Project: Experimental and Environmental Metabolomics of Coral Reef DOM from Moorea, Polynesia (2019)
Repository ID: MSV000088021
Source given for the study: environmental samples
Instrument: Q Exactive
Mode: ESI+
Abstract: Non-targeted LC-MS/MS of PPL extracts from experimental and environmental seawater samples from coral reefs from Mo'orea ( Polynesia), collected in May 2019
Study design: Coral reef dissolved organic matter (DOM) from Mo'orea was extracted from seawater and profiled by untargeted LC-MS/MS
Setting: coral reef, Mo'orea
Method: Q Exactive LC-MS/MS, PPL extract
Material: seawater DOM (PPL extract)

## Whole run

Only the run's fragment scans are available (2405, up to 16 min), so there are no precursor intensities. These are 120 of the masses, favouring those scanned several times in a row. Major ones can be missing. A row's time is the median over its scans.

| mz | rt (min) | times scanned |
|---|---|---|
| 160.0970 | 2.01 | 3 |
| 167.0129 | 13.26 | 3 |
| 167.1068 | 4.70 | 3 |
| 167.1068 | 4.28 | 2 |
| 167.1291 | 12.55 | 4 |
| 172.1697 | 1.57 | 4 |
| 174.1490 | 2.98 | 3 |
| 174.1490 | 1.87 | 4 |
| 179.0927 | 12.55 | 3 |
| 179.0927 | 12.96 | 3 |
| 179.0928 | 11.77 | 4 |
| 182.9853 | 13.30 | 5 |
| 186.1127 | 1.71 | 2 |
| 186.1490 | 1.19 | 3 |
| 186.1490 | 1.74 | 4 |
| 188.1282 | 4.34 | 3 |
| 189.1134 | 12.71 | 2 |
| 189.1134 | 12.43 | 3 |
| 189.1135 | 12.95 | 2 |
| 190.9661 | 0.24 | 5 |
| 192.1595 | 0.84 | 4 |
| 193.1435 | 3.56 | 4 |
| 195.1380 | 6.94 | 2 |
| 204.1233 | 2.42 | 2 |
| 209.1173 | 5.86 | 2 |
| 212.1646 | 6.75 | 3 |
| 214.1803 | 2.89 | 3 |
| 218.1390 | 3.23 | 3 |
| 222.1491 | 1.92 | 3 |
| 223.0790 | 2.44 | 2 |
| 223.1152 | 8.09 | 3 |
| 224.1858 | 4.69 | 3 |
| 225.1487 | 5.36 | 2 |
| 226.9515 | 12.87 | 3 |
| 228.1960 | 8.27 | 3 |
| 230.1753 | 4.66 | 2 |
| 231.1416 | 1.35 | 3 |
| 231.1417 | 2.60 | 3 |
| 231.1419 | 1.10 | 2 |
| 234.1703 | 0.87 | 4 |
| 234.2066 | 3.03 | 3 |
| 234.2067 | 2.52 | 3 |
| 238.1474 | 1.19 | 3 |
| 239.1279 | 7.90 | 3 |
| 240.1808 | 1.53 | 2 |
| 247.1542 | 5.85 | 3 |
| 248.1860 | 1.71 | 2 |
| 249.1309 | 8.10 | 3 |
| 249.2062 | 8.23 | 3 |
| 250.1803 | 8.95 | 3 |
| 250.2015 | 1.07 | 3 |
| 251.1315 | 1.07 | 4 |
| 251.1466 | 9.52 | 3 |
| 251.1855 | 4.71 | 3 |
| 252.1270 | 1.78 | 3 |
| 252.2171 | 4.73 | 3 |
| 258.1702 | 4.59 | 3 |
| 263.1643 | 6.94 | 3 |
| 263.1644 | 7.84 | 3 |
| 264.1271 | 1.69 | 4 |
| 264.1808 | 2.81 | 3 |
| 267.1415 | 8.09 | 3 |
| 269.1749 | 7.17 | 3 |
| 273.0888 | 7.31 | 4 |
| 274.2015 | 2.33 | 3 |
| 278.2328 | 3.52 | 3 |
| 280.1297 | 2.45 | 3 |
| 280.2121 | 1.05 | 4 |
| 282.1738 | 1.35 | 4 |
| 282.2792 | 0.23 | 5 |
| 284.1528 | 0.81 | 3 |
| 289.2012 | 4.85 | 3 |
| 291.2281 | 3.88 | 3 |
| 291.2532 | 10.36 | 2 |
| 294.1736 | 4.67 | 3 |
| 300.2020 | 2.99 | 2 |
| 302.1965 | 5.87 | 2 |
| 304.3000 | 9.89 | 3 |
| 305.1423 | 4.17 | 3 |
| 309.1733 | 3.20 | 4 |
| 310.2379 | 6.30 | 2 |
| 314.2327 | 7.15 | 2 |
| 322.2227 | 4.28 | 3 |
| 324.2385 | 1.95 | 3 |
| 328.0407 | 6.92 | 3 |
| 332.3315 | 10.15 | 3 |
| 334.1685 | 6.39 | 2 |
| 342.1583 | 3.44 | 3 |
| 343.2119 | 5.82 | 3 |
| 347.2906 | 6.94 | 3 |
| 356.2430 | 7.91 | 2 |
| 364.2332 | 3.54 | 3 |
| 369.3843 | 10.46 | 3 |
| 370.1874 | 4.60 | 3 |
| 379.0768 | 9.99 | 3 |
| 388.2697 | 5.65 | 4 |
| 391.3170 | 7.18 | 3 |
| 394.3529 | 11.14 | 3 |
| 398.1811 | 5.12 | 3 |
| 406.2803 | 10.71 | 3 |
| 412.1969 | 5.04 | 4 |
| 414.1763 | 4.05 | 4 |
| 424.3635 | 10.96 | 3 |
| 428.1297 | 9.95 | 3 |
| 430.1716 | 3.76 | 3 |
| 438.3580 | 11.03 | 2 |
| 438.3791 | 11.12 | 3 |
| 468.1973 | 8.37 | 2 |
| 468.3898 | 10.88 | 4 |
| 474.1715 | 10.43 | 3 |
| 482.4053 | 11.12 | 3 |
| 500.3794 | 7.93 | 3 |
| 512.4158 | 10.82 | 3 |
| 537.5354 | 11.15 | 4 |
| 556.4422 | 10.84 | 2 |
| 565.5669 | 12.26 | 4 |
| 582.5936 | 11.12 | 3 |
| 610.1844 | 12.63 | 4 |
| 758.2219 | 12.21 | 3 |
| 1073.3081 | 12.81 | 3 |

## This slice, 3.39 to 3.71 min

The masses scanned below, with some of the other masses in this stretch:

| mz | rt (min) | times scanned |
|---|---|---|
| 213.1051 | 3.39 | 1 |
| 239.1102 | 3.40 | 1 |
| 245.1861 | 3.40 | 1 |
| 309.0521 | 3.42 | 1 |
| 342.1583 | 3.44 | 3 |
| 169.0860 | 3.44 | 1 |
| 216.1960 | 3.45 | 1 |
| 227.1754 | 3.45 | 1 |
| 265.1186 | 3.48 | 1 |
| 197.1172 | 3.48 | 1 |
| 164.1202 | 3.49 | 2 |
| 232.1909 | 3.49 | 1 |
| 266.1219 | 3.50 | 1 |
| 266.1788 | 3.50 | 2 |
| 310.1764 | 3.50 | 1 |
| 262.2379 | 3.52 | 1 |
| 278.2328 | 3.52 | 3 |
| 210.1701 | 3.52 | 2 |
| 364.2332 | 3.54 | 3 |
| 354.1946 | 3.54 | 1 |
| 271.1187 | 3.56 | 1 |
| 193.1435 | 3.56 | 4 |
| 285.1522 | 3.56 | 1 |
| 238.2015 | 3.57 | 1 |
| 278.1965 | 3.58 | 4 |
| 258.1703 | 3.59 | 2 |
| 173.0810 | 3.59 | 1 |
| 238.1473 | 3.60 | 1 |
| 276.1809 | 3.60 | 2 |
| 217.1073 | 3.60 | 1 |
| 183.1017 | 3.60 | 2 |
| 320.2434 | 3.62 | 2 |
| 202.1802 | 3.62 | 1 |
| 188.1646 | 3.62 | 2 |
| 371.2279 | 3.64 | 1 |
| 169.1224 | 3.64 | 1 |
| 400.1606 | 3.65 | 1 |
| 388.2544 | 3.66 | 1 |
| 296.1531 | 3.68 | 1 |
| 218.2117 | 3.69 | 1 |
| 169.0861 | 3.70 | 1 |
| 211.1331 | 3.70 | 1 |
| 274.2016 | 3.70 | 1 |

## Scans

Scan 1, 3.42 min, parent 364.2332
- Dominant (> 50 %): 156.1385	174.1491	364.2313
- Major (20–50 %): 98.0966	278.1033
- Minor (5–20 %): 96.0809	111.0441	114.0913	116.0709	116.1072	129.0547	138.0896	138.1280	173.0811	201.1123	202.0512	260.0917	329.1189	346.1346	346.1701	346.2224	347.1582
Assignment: The ion is C17H34NO7+.
Fragment ions:
- 364.2313 C17H34NO7+ precursor
- 346.2224 C17H32NO6+ loss of H2O
- 201.1123 C10H17O4+
- 174.1491 C9H20NO2+
- 173.0811 C8H13O4+
- 156.1385 C9H18NO+
- 138.1280 C9H16N+
- 129.0547 C6H9O3+
- 116.1072 C6H14NO+
- 116.0709 C5H10NO2+
- 114.0913 C6H12NO+
- 111.0441 C6H7O2+
- 98.0966 C6H12N+
- 96.0809 C6H10N+

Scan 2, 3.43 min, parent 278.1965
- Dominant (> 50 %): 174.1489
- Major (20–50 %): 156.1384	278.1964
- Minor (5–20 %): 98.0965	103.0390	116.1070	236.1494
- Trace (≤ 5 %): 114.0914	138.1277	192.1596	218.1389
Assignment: The ion is C13H28NO5+.
Fragment ions:
- 278.1964 C13H28NO5+ precursor
- 236.1494 C10H22NO5+ loss of C3H6
- 174.1489 C9H20NO2+
- 156.1384 C9H18NO+
- 116.1070 C6H14NO+
- 114.0914 C6H12NO+
- 103.0390 C4H7O3+
- 98.0965 C6H12N+

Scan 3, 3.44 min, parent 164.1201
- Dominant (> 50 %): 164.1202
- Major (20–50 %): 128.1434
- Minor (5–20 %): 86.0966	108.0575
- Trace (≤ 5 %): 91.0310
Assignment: C8H19ClN+; most likely C8H18ClN as [M+H]+. No structure assigned.
Structure candidates for C8H18ClN [M+H]+, most likely first:
- 0.14 N-butyl-3-chlorobutan-1-amine, CCCCNCCC(C)Cl
- 0.04 N-butyl-2-chlorobutan-1-amine, CCCCNCC(Cl)CC
- 0.82 something else
Fragment ions:
- 164.1202 C8H19ClN+ precursor
- 128.1434 C8H18N+ loss of HCl
- 108.0575 C4H11ClN+ loss of C4H8
- 86.0966 C5H12N+ loss of C3H7Cl

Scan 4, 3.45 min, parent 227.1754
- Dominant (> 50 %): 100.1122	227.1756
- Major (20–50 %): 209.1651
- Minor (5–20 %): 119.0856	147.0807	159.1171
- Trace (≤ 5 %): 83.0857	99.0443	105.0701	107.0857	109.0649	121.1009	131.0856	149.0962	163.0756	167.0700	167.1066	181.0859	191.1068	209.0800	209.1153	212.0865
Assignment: Ion formula probably C12H23N2O2+.
Fragment ions:
- 227.1756 C12H23N2O2+ precursor
- 209.1651 C12H21N2O+ loss of H2O
- 149.0962 C10H13O+
- 119.0856 C9H11+
- 109.0649 C7H9O+
- 100.1122 C6H14N+

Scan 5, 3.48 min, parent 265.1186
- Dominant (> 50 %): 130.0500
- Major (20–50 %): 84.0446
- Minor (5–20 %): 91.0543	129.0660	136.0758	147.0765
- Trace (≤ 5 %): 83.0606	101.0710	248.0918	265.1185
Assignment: Phenylacetylglutamine, C13H16N2O4, [M+H]+, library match (level 2). SMILES N=C(O)CCC(N=C(O)Cc1ccccc1)C(=O)O.
Fragment ions:
- 265.1185 C13H17N2O4+ precursor
- 248.0918 C13H14NO4+ loss of NH3
- 147.0765 C5H11N2O3+
- 136.0758 C8H10NO+ from *N=C(O)Cc1ccccc1
- 130.0500 C5H8NO3+ from *C(CCC(=N)O)C(=O)O
- 129.0660 C5H9N2O2+
- 101.0710 C4H9N2O+
- 91.0543 C7H7+ benzyl/tropylium
- 84.0446 C4H6NO+
- 83.0606 C4H7N2+

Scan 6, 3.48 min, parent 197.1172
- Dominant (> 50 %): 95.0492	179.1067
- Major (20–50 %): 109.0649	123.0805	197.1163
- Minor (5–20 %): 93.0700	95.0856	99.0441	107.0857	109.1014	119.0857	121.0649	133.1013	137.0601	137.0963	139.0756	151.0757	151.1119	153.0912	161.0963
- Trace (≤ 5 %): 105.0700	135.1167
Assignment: The ion is C11H17O3+.
Fragment ions:
- 197.1163 C11H17O3+ precursor
- 179.1067 C11H15O2+ loss of H2O
- 161.0963 C11H13O+ loss of 2 H2O
- 153.0912 C9H13O2+ loss of C2H4O
- 151.1119 C10H15O+ loss of CH2O2
- 151.0757 C9H11O2+ loss of C2H6O
- 139.0756 C8H11O2+ loss of C3H6O
- 137.0963 C9H13O+ loss of C2H4O2
- 137.0601 C8H9O2+ loss of C3H8O
- 135.1167 C10H15+ loss of CH2O3
- 133.1013 C10H13+ loss of CH2O2 + H2O
- 123.0805 C8H11O+ loss of C3H6O2
- 121.0649 C8H9O+ loss of C3H8O2
- 119.0857 C9H11+ loss of C2H6O3
- 109.1014 C8H13+ loss of C3H4O3
- 109.0649 C7H9O+ loss of C4H8O2
- 107.0857 C8H11+ loss of C3H6O3
- 105.0700 C8H9+ loss of C3H8O3
- 99.0441 C5H7O2+ loss of C6H10O
- 95.0856 C7H11+
- 95.0492 C6H7O+
- 93.0700 C7H9+

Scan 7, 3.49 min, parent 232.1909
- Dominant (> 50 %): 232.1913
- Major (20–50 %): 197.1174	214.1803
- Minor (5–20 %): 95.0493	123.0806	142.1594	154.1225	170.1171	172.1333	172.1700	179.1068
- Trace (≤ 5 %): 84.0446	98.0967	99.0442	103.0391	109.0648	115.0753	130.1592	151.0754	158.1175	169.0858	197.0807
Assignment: C12H26NO3+; most likely C12H25NO3 as [M+H]+. No structure assigned.
Structure candidates for C12H25NO3 [M+H]+, most likely first:
- 0.39 4-(dibutylamino)-3-hydroxybutanoic acid, CCCCN(CCCC)CC(O)CC(=O)O
- 0.04 CCCCCCCCNC(C(=O)O)C(C)O
- 0.03 3-hydroxy-4-(octylamino)butanoic acid, CCCCCCCCNCC(O)CC(=O)O
- 0.54 something else
Fragment ions:
- 232.1913 C12H26NO3+ precursor
- 214.1803 C12H24NO2+ loss of H2O
- 172.1700 C10H22NO+ loss of C2H4O2
- 172.1333 C9H18NO2+ loss of C3H8O
- 170.1171 C9H16NO2+
- 158.1175 C8H16NO2+ loss of C4H10O
- 154.1225 C9H16NO+
- 142.1594 C9H20N+ loss of C3H6O3
- 130.1592 C8H20N+
- 123.0806 C8H11O+
- 115.0753 C6H11O2+
- 109.0648 C7H9O+
- 103.0391 C4H7O3+
- 99.0442 C5H7O2+
- 98.0967 C6H12N+
- 95.0493 C6H7O+
- 84.0446 C4H6NO+

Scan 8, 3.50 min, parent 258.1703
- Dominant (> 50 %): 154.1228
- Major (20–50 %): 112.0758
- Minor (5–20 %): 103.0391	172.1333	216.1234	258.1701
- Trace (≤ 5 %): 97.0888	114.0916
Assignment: The ion is C13H24NO4+.
Fragment ions:
- 258.1701 C13H24NO4+ precursor
- 216.1234 C10H18NO4+ loss of C3H6
- 172.1333 C9H18NO2+ loss of C4H6O2
- 154.1228 C9H16NO+
- 112.0758 C6H10NO+
- 103.0391 C4H7O3+

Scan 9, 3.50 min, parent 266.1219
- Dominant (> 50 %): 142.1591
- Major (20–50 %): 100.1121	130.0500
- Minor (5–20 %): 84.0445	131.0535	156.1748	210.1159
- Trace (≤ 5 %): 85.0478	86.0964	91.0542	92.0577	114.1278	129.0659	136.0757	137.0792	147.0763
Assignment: The ion is C13H17N2O4+. What was isolated is the M+1 isotope of that ion.

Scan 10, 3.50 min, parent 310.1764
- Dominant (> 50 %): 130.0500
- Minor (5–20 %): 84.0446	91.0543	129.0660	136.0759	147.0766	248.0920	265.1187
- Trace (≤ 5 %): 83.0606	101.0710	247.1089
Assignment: Ion formula probably C15H24N3O4+.
Fragment ions:
- 265.1187 C13H17N2O4+ loss of C2H7N
- 247.1089 C13H15N2O3+
- 147.0766 C5H11N2O3+
- 136.0759 C8H10NO+
- 130.0500 C5H8NO3+
- 129.0660 C5H9N2O2+
- 91.0543 C7H7+
- 84.0446 C4H6NO+

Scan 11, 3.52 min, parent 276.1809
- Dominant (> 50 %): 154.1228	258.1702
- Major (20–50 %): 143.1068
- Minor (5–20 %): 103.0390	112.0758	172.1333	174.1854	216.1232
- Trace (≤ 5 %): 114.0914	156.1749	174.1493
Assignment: Ion formula probably C13H26NO5+.
Fragment ions:
- 258.1702 C13H24NO4+ loss of H2O
- 216.1232 C10H18NO4+ loss of C3H8O
- 174.1854 C10H24NO+
- 172.1333 C9H18NO2+
- 154.1228 C9H16NO+
- 143.1068 C8H15O2+
- 114.0914 C6H12NO+
- 112.0758 C6H10NO+
- 103.0390 C4H7O3+

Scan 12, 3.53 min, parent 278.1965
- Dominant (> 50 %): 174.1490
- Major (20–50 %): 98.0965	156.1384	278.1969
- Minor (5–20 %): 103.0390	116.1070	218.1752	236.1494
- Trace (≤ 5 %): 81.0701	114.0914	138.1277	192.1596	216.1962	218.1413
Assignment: The ion is C13H28NO5+.
Fragment ions:
- 278.1969 C13H28NO5+ precursor
- 236.1494 C10H22NO5+ loss of C3H6
- 218.1752 C11H24NO3+ loss of C2H4O2
- 174.1490 C9H20NO2+
- 156.1384 C9H18NO+
- 116.1070 C6H14NO+
- 114.0914 C6H12NO+
- 103.0390 C4H7O3+
- 98.0965 C6H12N+

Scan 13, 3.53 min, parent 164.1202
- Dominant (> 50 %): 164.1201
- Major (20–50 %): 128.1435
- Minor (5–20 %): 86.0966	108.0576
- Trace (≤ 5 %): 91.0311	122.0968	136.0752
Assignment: C8H19ClN+; most likely C8H18ClN as [M+H]+. No structure assigned.
Structure candidates for C8H18ClN [M+H]+, most likely first:
- 0.14 N-butyl-3-chlorobutan-1-amine, CCCCNCCC(C)Cl
- 0.04 N-butyl-2-chlorobutan-1-amine, CCCCNCC(Cl)CC
- 0.82 something else
Fragment ions:
- 164.1201 C8H19ClN+ precursor
- 128.1435 C8H18N+ loss of HCl
- 108.0576 C4H11ClN+ loss of C4H8
- 86.0966 C5H12N+ loss of C3H7Cl

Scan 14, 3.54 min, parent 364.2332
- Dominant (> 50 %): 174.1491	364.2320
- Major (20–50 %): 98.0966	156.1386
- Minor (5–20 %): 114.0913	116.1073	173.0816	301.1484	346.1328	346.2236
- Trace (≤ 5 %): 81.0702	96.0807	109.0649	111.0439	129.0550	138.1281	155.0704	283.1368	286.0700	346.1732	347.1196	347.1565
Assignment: The ion is C17H34NO7+.
Fragment ions:
- 364.2320 C17H34NO7+ precursor
- 346.2236 C17H32NO6+ loss of H2O
- 174.1491 C9H20NO2+
- 173.0816 C8H13O4+
- 156.1386 C9H18NO+
- 116.1073 C6H14NO+
- 114.0913 C6H12NO+
- 98.0966 C6H12N+

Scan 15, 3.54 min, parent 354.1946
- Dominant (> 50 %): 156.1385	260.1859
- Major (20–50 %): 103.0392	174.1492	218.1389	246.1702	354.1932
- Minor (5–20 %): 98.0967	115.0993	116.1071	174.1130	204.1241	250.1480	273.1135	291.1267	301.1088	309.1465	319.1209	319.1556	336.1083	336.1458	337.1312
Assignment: Formula only (level 4): ion C15H32NO6S+; adduct uncertain.
Fragment ions:
- 354.1932 C15H32NO6S+ precursor
- 291.1267 C13H23O5S+
- 260.1859 C13H26NO4+ loss of C2H6O2S
- 250.1480 C11H24NO3S+
- 246.1702 C12H24NO4+
- 218.1389 C10H20NO4+
- 204.1241 C9H18NO4+
- 174.1492 C9H20NO2+
- 174.1130 C8H16NO3+
- 156.1385 C9H18NO+
- 116.1071 C6H14NO+
- 103.0392 C4H7O3+
- 98.0967 C6H12N+

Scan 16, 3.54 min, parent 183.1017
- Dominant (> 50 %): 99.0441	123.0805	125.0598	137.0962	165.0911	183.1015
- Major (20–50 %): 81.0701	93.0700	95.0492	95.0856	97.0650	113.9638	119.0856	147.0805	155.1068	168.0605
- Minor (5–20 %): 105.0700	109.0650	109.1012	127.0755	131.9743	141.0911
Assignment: The ion is C10H15O3+.
Fragment ions:
- 183.1015 C10H15O3+ precursor
- 165.0911 C10H13O2+ loss of H2O
- 155.1068 C9H15O2+ loss of CO
- 147.0805 C10H11O+ loss of 2 H2O
- 141.0911 C8H13O2+ loss of C2H2O
- 137.0962 C9H13O+ loss of CH2O2
- 127.0755 C7H11O2+ loss of C3H4O
- 125.0598 C7H9O2+ loss of C3H6O
- 123.0805 C8H11O+ loss of C2H4O2
- 119.0856 C9H11+ loss of CH2O2 + H2O
- 109.1012 C8H13+ loss of C2H2O3
- 109.0650 C7H9O+ loss of C3H6O2
- 105.0700 C8H9+ loss of C2H6O3
- 99.0441 C5H7O2+ loss of C5H8O
- 97.0650 C6H9O+ loss of C4H6O2
- 95.0856 C7H11+ loss of C3H4O3
- 95.0492 C6H7O+ loss of C4H8O2
- 93.0700 C7H9+ loss of C3H6O3
- 81.0701 C6H9+

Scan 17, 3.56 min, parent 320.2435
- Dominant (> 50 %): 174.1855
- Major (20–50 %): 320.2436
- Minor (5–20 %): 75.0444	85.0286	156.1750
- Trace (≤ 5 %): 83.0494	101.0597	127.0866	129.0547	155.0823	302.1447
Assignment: C16H34NO5+; most likely C16H33NO5 as [M+H]+. No structure assigned.
Fragment ions:
- 320.2436 C16H34NO5+ precursor
- 174.1855 C10H24NO+
- 156.1750 C10H22N+
- 85.0286 C4H5O2+
- 75.0444 C3H7O2+

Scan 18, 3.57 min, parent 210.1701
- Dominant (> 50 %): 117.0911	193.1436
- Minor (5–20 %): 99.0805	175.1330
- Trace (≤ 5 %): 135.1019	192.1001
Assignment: C9H24NO4+; most likely C9H20O4 as [M+NH4]+. No structure assigned. Class: Organooxygen compounds.
Structure candidates for C9H20O4 [M+NH4]+, most likely first:
- 0.12 1-[2-(2-hydroxypropoxy)propoxy]propan-2-ol, CC(O)COCC(C)OCC(C)O
- 0.08 3-[3-(3-hydroxypropoxy)propoxy]propan-1-ol, OCCCOCCCOCCCO
- 0.80 something else
Fragment ions:
- 193.1436 C9H21O4+ loss of NH3
- 175.1330 C9H19O3+ loss of H2O + NH3
- 117.0911 C6H13O2+
- 99.0805 C6H11O+

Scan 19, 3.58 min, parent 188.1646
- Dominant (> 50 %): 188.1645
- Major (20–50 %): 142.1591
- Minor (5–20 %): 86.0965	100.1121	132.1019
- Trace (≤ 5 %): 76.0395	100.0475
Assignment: C10H22NO2+; most likely C10H21NO2 as [M+H]+. No structure assigned. Class: Carboxylic acids and derivatives.
Structure candidates for C10H21NO2 [M+H]+, most likely first:
- 0.36 2-(dibutylamino)acetic acid, CCCCN(CCCC)CC(=O)O
- 0.64 something else
Fragment ions:
- 188.1645 C10H22NO2+ precursor
- 142.1591 C9H20N+ loss of CH2O2
- 132.1019 C6H14NO2+ loss of C4H8
- 100.1121 C6H14N+ loss of C4H8O2
- 86.0965 C5H12N+
- 76.0395 C2H6NO2+

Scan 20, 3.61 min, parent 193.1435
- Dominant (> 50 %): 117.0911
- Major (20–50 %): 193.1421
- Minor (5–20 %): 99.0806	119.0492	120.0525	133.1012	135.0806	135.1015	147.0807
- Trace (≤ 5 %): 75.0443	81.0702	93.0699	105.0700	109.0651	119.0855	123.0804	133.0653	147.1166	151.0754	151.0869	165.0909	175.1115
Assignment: Elutes with scan 18, and together they fit one molecule, C9H20O4, as [M+NH4]+ there and [M+H]+ here. So this ion is probably C9H21O4+.
Structure candidates for C9H20O4 [M+H]+, most likely first:
- 0.06 3-[3-(3-hydroxypropoxy)propoxy]propan-1-ol, OCCCOCCCOCCCO
- 0.06 1-[2-(2-hydroxypropoxy)propoxy]propan-2-ol, CC(O)COCC(C)OCC(C)O
- 0.04 2-[2-(2-hydroxypropoxy)propoxy]propan-1-ol, CC(O)COC(C)COC(C)CO
- 0.04 2-[1-(2-hydroxypropoxy)propan-2-yloxy]propan-1-ol, CC(O)COCC(C)OC(C)CO
- 0.80 something else
Fragment ions:
- 193.1421 C9H21O4+ precursor
- 135.1015 C6H15O3+ loss of C3H6O
- 123.0804 C8H11O+
- 117.0911 C6H13O2+ loss of C3H8O2
- 105.0700 C8H9+
- 99.0806 C6H11O+

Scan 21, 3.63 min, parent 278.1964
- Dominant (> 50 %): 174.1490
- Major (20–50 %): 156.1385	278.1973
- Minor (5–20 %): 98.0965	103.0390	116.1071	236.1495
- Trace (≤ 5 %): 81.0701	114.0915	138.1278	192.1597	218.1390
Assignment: The ion is C13H28NO5+.
Fragment ions:
- 278.1973 C13H28NO5+ precursor
- 236.1495 C10H22NO5+ loss of C3H6
- 174.1490 C9H20NO2+
- 156.1385 C9H18NO+
- 116.1071 C6H14NO+
- 103.0390 C4H7O3+
- 98.0965 C6H12N+

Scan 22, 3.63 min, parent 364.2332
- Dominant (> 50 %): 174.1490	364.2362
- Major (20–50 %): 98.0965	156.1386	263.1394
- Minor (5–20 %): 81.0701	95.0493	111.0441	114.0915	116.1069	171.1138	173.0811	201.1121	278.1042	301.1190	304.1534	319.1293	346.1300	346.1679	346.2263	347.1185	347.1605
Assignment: Formula candidates: C17H34NO7+ 0.86. If right, neutral C17H33NO7, [M+H]+. Under C17H34NO7+: peaks explained: 201.1121 C10H17O4+, 174.1490 C9H20NO2+, 173.0811 C8H13O4+, 156.1386 C9H18NO+, 116.1069 C6H14NO+, 114.0915 C6H12NO+, 111.0441 C6H7O2+, 98.0965 C6H12N+, 95.0493 C6H7O+, 81.0701 C6H9+.

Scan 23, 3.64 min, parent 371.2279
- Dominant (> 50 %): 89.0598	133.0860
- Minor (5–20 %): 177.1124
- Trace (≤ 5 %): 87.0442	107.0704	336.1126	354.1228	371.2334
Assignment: The ion is C16H35O9+.
Fragment ions:
- 177.1124 C8H17O4+
- 133.0860 C6H13O3+
- 89.0598 C4H9O2+
- 87.0442 C4H7O2+

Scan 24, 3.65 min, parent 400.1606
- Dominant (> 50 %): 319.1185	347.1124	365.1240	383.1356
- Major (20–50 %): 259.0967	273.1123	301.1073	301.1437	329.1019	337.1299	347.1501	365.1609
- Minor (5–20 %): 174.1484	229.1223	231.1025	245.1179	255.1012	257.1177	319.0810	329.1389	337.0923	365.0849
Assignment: C18H26NO9+; most likely C18H22O9 as [M+NH4]+. No structure assigned.
Fragment ions:
- 365.1240 C18H21O8+ loss of H2O + NH3
- 347.1124 C18H19O7+ loss of 2 H2O + NH3
- 337.0923 C16H17O8+
- 329.1019 C18H17O6+
- 319.1185 C17H19O6+
- 319.0810 C16H15O7+
- 301.1073 C17H17O5+
- 273.1123 C16H17O4+
- 259.0967 C15H15O4+
- 257.1177 C16H17O3+
- 255.1012 C16H15O3+
- 245.1179 C15H17O3+
- 231.1025 C14H15O3+
- 229.1223 C15H17O2+
- 174.1484 C9H20NO2+

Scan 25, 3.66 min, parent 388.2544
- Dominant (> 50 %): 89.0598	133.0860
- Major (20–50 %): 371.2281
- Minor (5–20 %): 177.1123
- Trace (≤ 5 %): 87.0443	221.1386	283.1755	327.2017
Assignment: Octaethylene glycol, OCCOCCOCCOCCOCCOCCOCCOCCO; C16H34O9, [M+NH4]+. No standard was run.
Structure candidates for C16H34O9 [M+NH4]+, most likely first:
- 0.92 Octaethylene glycol, OCCOCCOCCOCCOCCOCCOCCOCCO
- 0.08 something else
Fragment ions:
- 371.2281 C16H35O9+ loss of NH3
- 177.1123 C8H17O4+ from *CCOCCOCCOCCO
- 133.0860 C6H13O3+ from *CCOCCOCCO
- 89.0598 C4H9O2+ from *CCOCCO
- 87.0443 C4H7O2+

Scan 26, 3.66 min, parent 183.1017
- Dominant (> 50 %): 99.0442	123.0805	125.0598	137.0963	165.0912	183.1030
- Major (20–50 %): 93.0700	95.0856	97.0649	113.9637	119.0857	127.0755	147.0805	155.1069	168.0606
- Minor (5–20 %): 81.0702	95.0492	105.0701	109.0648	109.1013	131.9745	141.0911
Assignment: The ion is C10H15O3+.
Fragment ions:
- 183.1030 C10H15O3+ precursor
- 165.0912 C10H13O2+ loss of H2O
- 155.1069 C9H15O2+ loss of CO
- 147.0805 C10H11O+ loss of 2 H2O
- 141.0911 C8H13O2+ loss of C2H2O
- 137.0963 C9H13O+ loss of CH2O2
- 127.0755 C7H11O2+ loss of C3H4O
- 125.0598 C7H9O2+ loss of C3H6O
- 123.0805 C8H11O+ loss of C2H4O2
- 119.0857 C9H11+ loss of CH2O2 + H2O
- 109.1013 C8H13+ loss of C2H2O3
- 109.0648 C7H9O+ loss of C3H6O2
- 105.0701 C8H9+ loss of C2H6O3
- 99.0442 C5H7O2+ loss of C5H8O
- 97.0649 C6H9O+ loss of C4H6O2
- 95.0856 C7H11+ loss of C3H4O3
- 95.0492 C6H7O+ loss of C4H8O2
- 93.0700 C7H9+ loss of C3H6O3
- 81.0702 C6H9+

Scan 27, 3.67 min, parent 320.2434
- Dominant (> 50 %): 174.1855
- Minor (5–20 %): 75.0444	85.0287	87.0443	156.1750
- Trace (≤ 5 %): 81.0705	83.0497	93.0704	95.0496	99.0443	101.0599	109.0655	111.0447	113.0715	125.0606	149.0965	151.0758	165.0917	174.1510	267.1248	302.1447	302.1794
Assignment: Formula candidates: C16H34NO5+ 0.79. Under C16H34NO5+: fragments: 174.1855 C10H24NO+, 156.1750 C10H22N+, 87.0443 C4H7O2+, 85.0287 C4H5O2+, 75.0444 C3H7O2+. Precursor loses C6H10O4 to 174.1855.

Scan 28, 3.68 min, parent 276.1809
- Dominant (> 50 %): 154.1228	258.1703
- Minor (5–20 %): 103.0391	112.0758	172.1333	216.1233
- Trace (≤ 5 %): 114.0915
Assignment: Ion formula probably C13H26NO5+.
Fragment ions:
- 258.1703 C13H24NO4+ loss of H2O
- 216.1233 C10H18NO4+ loss of C3H8O
- 172.1333 C9H18NO2+
- 154.1228 C9H16NO+
- 114.0915 C6H12NO+
- 112.0758 C6H10NO+
- 103.0391 C4H7O3+

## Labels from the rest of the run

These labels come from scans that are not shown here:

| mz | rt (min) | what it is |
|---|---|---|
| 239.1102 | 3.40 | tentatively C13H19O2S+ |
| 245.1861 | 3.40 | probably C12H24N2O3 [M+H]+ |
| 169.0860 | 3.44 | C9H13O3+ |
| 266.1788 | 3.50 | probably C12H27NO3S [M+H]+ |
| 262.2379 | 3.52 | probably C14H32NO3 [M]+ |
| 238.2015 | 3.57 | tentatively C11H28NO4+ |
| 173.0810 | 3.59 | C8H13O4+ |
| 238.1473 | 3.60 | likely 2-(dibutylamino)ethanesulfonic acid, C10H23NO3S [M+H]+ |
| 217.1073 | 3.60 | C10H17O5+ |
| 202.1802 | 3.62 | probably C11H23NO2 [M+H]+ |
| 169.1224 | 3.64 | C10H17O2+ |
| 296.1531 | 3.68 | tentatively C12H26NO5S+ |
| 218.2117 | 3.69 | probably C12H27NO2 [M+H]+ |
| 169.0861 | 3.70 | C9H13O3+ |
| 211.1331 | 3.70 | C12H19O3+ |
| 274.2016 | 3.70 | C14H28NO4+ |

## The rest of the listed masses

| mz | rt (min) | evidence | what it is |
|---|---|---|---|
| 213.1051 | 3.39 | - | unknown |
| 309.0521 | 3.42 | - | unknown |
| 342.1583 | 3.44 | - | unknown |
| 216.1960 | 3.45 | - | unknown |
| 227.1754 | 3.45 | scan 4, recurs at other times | tentatively C12H23N2O2+ (perhaps background, or a peak's tail) |
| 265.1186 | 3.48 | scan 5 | putatively Phenylacetylglutamine, C13H16N2O4 [M+H]+ |
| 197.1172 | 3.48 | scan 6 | C11H17O3+ |
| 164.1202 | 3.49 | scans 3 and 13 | probably C8H18ClN [M+H]+ |
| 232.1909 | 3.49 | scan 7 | probably C12H25NO3 [M+H]+ |
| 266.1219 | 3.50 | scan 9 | perhaps an isotope peak of C13H17N2O4+ |
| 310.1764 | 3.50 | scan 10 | tentatively C15H24N3O4+ |
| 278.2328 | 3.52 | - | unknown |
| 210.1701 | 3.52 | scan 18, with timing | probably [M+NH4]+ of the molecule that gives 193.1435 (C9H20O4) |
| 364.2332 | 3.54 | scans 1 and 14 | C17H34NO7+, in a PEG-type series, so probably a contaminant |
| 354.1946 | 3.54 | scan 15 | C15H32NO6S+ |
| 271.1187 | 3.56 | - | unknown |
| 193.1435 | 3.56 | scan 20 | probably C9H20O4 [M+H]+ |
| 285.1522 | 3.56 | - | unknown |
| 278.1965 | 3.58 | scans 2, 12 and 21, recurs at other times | C13H28NO5+ (perhaps background, or a peak's tail) |
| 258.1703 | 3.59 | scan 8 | C13H24NO4+ |
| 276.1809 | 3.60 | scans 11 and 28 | tentatively C13H26NO5+, in a PEG-type series, so probably a contaminant |
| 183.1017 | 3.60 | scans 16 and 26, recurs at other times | C10H15O3+ (perhaps background, or a peak's tail) |
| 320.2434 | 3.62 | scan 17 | probably C16H33NO5 [M+H]+ |
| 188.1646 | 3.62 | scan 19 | probably C10H21NO2 [M+H]+ |
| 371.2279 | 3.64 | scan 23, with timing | probably [M+H]+ of the molecule that gives 388.2544 (Octaethylene glycol), usually a lab contaminant |
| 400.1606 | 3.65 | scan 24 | probably C18H22O9 [M+NH4]+ |
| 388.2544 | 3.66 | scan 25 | Octaethylene glycol, C16H34O9 [M+NH4]+, usually a lab contaminant |

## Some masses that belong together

- At 3.56 min, 2 masses probably come from one molecule, C9H20O4: 193.1435 [M+H]+ and 210.1701 [M+NH4]+.
- At 3.66 min, 2 masses probably come from one molecule, Octaethylene glycol (C16H34O9), usually a lab contaminant: 388.2544 [M+NH4]+ and 371.2279 [M+H]+.